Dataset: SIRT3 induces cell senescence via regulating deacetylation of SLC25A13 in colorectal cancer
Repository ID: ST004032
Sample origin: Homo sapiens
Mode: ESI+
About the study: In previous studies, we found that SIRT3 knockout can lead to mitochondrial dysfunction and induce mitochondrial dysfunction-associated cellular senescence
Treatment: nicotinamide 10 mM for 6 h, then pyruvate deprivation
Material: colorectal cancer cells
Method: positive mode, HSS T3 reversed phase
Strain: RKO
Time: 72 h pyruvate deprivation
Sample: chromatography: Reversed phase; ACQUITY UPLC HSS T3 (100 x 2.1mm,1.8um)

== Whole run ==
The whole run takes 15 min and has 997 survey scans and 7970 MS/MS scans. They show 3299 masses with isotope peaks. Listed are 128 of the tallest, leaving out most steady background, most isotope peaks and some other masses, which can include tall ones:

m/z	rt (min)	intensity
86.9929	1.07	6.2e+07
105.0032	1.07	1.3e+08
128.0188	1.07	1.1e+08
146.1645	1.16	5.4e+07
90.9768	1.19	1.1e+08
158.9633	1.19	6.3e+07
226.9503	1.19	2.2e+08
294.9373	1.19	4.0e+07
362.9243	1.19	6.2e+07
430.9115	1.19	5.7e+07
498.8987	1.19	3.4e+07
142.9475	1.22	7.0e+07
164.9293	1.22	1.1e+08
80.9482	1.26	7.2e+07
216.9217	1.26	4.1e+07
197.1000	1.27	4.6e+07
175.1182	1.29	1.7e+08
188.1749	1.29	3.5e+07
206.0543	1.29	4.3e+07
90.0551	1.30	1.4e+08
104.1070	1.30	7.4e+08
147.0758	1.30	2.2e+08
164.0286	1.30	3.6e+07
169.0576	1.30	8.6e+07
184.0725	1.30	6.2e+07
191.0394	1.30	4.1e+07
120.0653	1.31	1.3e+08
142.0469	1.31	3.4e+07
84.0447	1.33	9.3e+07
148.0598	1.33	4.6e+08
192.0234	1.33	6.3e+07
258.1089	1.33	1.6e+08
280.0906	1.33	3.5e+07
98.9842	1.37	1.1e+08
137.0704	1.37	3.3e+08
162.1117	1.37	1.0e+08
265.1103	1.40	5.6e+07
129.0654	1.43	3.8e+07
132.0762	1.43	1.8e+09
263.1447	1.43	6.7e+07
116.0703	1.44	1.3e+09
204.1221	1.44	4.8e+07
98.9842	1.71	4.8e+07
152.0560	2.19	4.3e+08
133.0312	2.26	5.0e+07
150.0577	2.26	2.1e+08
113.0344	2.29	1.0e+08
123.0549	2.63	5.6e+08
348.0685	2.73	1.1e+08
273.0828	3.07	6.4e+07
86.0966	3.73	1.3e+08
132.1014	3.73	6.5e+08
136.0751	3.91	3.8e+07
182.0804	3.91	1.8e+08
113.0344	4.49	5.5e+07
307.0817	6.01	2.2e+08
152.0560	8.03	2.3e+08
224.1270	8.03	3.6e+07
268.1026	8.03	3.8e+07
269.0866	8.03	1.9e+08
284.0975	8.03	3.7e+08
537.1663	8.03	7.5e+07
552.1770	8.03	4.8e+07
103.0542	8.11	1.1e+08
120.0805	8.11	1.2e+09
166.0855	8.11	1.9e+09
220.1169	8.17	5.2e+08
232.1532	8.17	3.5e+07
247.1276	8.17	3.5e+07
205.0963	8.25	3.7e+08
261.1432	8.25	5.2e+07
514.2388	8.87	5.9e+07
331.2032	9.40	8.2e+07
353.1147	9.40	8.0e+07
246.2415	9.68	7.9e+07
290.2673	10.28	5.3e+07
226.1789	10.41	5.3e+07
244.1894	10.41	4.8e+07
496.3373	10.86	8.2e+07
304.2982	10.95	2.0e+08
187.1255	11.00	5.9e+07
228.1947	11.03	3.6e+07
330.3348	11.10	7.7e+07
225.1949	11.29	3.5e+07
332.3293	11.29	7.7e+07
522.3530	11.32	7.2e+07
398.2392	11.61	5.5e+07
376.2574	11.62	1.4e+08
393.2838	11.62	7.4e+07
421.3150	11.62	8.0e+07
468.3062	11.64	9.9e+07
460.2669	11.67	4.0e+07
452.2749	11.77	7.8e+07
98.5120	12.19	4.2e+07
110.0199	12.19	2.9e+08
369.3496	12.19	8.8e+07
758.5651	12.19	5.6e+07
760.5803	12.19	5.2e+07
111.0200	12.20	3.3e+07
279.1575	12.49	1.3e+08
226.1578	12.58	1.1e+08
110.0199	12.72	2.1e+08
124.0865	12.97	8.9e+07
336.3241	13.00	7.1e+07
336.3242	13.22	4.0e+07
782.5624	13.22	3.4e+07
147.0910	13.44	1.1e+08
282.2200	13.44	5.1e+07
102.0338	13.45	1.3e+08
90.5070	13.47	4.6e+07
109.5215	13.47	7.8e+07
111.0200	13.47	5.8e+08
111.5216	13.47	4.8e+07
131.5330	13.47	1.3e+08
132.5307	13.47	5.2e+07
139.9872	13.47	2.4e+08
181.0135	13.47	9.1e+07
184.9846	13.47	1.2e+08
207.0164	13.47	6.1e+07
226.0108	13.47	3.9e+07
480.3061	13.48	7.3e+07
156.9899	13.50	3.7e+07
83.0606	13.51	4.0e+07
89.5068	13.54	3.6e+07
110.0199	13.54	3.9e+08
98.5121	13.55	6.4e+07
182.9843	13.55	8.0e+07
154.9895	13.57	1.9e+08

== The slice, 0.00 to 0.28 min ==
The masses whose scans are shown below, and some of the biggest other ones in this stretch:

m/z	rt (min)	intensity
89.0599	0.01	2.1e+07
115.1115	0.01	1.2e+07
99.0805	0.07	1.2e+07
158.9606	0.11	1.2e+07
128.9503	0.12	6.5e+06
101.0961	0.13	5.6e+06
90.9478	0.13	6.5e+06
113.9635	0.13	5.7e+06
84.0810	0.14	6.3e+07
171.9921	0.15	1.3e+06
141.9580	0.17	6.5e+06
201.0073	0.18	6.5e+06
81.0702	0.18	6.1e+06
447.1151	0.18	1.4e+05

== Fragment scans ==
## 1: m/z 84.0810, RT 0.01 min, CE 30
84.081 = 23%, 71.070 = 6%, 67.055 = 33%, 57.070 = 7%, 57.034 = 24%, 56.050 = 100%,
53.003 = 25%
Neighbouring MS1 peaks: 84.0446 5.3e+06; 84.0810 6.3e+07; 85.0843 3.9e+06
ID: C5H10N+; most likely C5H9N as [M+H]+. No structure assigned. (p = 0.72).
Assigned peaks:
- 56.050 C3H6N+
- 57.070 C4H9+
- 67.055 C5H7+
- 84.081 precursor
Ranked candidates for C5H9N [M+H]+:
- Pentanenitrile, CCCCC#N: 0.31
- 2-methyl-3-methylideneazetidine, C=C1CNC1C: 0.04
- other: 0.65

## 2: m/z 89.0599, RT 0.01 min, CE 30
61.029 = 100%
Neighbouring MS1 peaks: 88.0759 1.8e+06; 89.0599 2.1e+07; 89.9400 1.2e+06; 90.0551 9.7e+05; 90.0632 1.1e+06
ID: C4H9O2+; most likely C4H8O2 as [M+H]+. No structure assigned. (p = 0.76).
Assigned peaks:
- 61.029 C2H5O2+
Ranked candidates for C4H8O2 [M+H]+:
- Ethyl acetate, CCOC(C)=O: 0.41
- 2-methoxy-3-methyloxirane, COC1OC1C: 0.05
- 2-methyloxetan-2-ol, CC1(O)CCO1: 0.04
- other: 0.50

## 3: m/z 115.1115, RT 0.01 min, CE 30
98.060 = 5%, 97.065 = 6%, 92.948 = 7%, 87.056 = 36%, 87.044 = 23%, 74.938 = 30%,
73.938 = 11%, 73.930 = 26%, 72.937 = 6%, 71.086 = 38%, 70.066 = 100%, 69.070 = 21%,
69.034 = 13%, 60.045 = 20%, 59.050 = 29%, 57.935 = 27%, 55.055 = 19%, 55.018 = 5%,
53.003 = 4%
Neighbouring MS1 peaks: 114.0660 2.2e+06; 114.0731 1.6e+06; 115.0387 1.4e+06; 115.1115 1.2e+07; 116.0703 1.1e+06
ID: Likely inorganic or metal-containing ion. This scan alone may not settle the call. (p = 0.78)

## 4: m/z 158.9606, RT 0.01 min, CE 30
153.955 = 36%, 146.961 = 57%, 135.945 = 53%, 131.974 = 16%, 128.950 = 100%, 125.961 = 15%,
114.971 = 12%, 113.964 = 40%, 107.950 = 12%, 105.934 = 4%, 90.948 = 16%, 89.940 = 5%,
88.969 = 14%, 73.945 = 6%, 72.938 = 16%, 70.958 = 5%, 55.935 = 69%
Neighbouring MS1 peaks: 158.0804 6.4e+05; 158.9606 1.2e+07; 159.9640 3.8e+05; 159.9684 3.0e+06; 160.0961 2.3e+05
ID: Likely inorganic or metal-containing ion. (p = 0.80)

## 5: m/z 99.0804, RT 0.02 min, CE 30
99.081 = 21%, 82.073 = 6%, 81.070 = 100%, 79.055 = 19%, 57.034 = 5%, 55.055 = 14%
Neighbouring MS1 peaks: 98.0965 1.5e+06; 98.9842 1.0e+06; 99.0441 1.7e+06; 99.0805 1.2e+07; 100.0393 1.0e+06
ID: C6H11O+; most likely C6H10O as [M+H]+. No structure assigned. (p = 0.79).
Assigned peaks:
- 55.055 C4H7+
- 57.034 C3H5O+
- 81.070 C6H9+
- 99.081 precursor
Ranked candidates for C6H10O [M+H]+:
- Cyclohexanone, O=C1CCCCC1: 0.25
- 3-methylcyclopentanone, CC1CCC(=O)C1: 0.08
- 4-hexen-3-one, CC=CC(=O)CC: 0.07
- other: 0.60

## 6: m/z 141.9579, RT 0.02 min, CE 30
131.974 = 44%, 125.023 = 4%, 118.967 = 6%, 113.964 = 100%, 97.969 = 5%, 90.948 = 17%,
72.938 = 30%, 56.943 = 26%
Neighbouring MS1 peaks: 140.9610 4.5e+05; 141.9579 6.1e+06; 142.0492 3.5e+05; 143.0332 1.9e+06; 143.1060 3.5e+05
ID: Likely inorganic or metal-containing ion. (p = 0.80)

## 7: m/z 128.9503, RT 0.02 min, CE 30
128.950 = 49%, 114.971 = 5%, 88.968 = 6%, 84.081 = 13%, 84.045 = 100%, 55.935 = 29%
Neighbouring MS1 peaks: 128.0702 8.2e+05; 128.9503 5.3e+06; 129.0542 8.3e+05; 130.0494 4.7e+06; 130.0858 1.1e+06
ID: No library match. No formula scored well.

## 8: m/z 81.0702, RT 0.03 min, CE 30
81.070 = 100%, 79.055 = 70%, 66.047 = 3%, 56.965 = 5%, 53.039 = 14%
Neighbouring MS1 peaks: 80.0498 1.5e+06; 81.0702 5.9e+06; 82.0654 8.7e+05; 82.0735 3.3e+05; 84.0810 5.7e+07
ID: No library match. No formula scored well. Losses from the precursor: C2H4 to 53.039. Low-mass fragments fit 79.055 C6H7+.

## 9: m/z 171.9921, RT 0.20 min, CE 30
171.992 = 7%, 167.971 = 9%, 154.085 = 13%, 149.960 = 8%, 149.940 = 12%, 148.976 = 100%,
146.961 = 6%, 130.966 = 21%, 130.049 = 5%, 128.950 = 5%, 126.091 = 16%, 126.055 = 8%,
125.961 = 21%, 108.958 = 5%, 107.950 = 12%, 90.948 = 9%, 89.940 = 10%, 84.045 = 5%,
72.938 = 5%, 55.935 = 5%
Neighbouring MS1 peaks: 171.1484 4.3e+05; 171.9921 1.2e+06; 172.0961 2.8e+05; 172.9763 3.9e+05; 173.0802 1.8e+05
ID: Likely inorganic or metal-containing ion. (p = 0.80)

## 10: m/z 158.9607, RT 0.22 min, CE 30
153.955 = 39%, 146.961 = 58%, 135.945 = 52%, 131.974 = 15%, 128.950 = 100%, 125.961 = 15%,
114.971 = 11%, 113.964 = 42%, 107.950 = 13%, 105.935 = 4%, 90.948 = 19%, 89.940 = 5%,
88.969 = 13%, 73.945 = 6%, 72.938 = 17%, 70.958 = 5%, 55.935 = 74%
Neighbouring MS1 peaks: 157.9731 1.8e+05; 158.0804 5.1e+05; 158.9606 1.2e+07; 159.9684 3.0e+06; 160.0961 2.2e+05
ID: Likely inorganic or metal-containing ion. (p = 0.80)

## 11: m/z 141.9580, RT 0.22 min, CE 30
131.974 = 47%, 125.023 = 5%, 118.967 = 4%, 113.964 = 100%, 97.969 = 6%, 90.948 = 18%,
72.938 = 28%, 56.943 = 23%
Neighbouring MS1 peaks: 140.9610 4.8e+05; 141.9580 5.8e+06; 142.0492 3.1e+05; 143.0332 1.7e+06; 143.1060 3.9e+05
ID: Likely inorganic or metal-containing ion. (p = 0.80)

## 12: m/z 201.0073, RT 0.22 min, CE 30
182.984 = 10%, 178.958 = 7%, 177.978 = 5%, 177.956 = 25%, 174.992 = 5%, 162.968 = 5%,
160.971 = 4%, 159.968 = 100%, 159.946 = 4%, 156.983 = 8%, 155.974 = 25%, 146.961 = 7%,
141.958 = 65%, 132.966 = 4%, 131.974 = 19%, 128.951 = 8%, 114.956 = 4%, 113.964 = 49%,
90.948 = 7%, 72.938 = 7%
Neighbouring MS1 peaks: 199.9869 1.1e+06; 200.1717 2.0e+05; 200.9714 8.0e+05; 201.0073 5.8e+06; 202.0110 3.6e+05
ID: Likely inorganic or metal-containing ion. (p = 0.80)

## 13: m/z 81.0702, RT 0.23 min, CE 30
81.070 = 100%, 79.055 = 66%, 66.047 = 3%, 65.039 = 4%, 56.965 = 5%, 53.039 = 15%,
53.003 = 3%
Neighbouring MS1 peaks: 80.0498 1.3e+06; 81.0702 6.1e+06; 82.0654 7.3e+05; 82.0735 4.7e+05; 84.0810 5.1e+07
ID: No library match. No formula scored well. Losses from the precursor: C2H4 to 53.039. Low-mass fragments fit 79.055 C6H7+.

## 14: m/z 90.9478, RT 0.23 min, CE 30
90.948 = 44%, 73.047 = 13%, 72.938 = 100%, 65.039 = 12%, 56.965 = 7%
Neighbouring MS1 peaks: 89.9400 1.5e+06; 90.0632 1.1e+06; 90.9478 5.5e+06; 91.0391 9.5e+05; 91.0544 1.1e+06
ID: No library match. No formula scored well. Losses from the precursor: H2O to 72.938.

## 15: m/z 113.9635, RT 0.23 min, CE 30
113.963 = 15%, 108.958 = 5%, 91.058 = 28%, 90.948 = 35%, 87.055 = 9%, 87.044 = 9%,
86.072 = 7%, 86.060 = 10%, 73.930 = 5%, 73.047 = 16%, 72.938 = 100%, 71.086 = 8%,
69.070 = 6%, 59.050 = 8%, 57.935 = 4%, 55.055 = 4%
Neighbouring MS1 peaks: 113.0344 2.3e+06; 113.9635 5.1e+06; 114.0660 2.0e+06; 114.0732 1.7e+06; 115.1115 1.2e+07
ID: Reads as iron adduct ion (FeC2H4NO+). This scan alone may not settle the call. (p = 0.95)

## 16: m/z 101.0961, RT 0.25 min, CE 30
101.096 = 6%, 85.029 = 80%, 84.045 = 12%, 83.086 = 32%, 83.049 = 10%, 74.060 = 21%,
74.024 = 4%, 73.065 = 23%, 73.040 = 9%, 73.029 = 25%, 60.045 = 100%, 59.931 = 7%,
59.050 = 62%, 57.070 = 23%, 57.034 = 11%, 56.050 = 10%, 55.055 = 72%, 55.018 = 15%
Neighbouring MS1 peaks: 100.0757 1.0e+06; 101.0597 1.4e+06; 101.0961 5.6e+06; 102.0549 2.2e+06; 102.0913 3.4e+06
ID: The ion is C6H13O+.

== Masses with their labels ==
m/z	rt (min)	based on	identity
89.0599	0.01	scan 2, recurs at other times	probably C4H8O2 [M+H]+ (perhaps background, or a peak's tail)
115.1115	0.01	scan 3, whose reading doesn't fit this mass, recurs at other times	not assigned (perhaps background, or a peak's tail)
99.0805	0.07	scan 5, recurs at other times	probably C6H10O [M+H]+ (perhaps background, or a peak's tail)
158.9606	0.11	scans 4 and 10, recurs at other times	probably an inorganic or metal-containing ion (perhaps background, or a peak's tail)
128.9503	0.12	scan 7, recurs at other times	not assigned (perhaps background, or a peak's tail)
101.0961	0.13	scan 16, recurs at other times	probably C6H13O+ (perhaps background, or a peak's tail)
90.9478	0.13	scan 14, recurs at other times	not assigned (perhaps background, or a peak's tail)
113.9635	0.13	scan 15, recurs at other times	probably an iron adduct ion (perhaps background, or a peak's tail)
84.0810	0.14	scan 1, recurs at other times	probably C5H9N [M+H]+ (perhaps background, or a peak's tail)
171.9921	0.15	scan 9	probably an inorganic or metal-containing ion
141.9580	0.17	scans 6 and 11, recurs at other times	probably an inorganic or metal-containing ion (perhaps background, or a peak's tail)
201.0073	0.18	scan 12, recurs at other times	probably an inorganic or metal-containing ion (perhaps background, or a peak's tail)
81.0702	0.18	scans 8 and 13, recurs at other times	not assigned (perhaps background, or a peak's tail)
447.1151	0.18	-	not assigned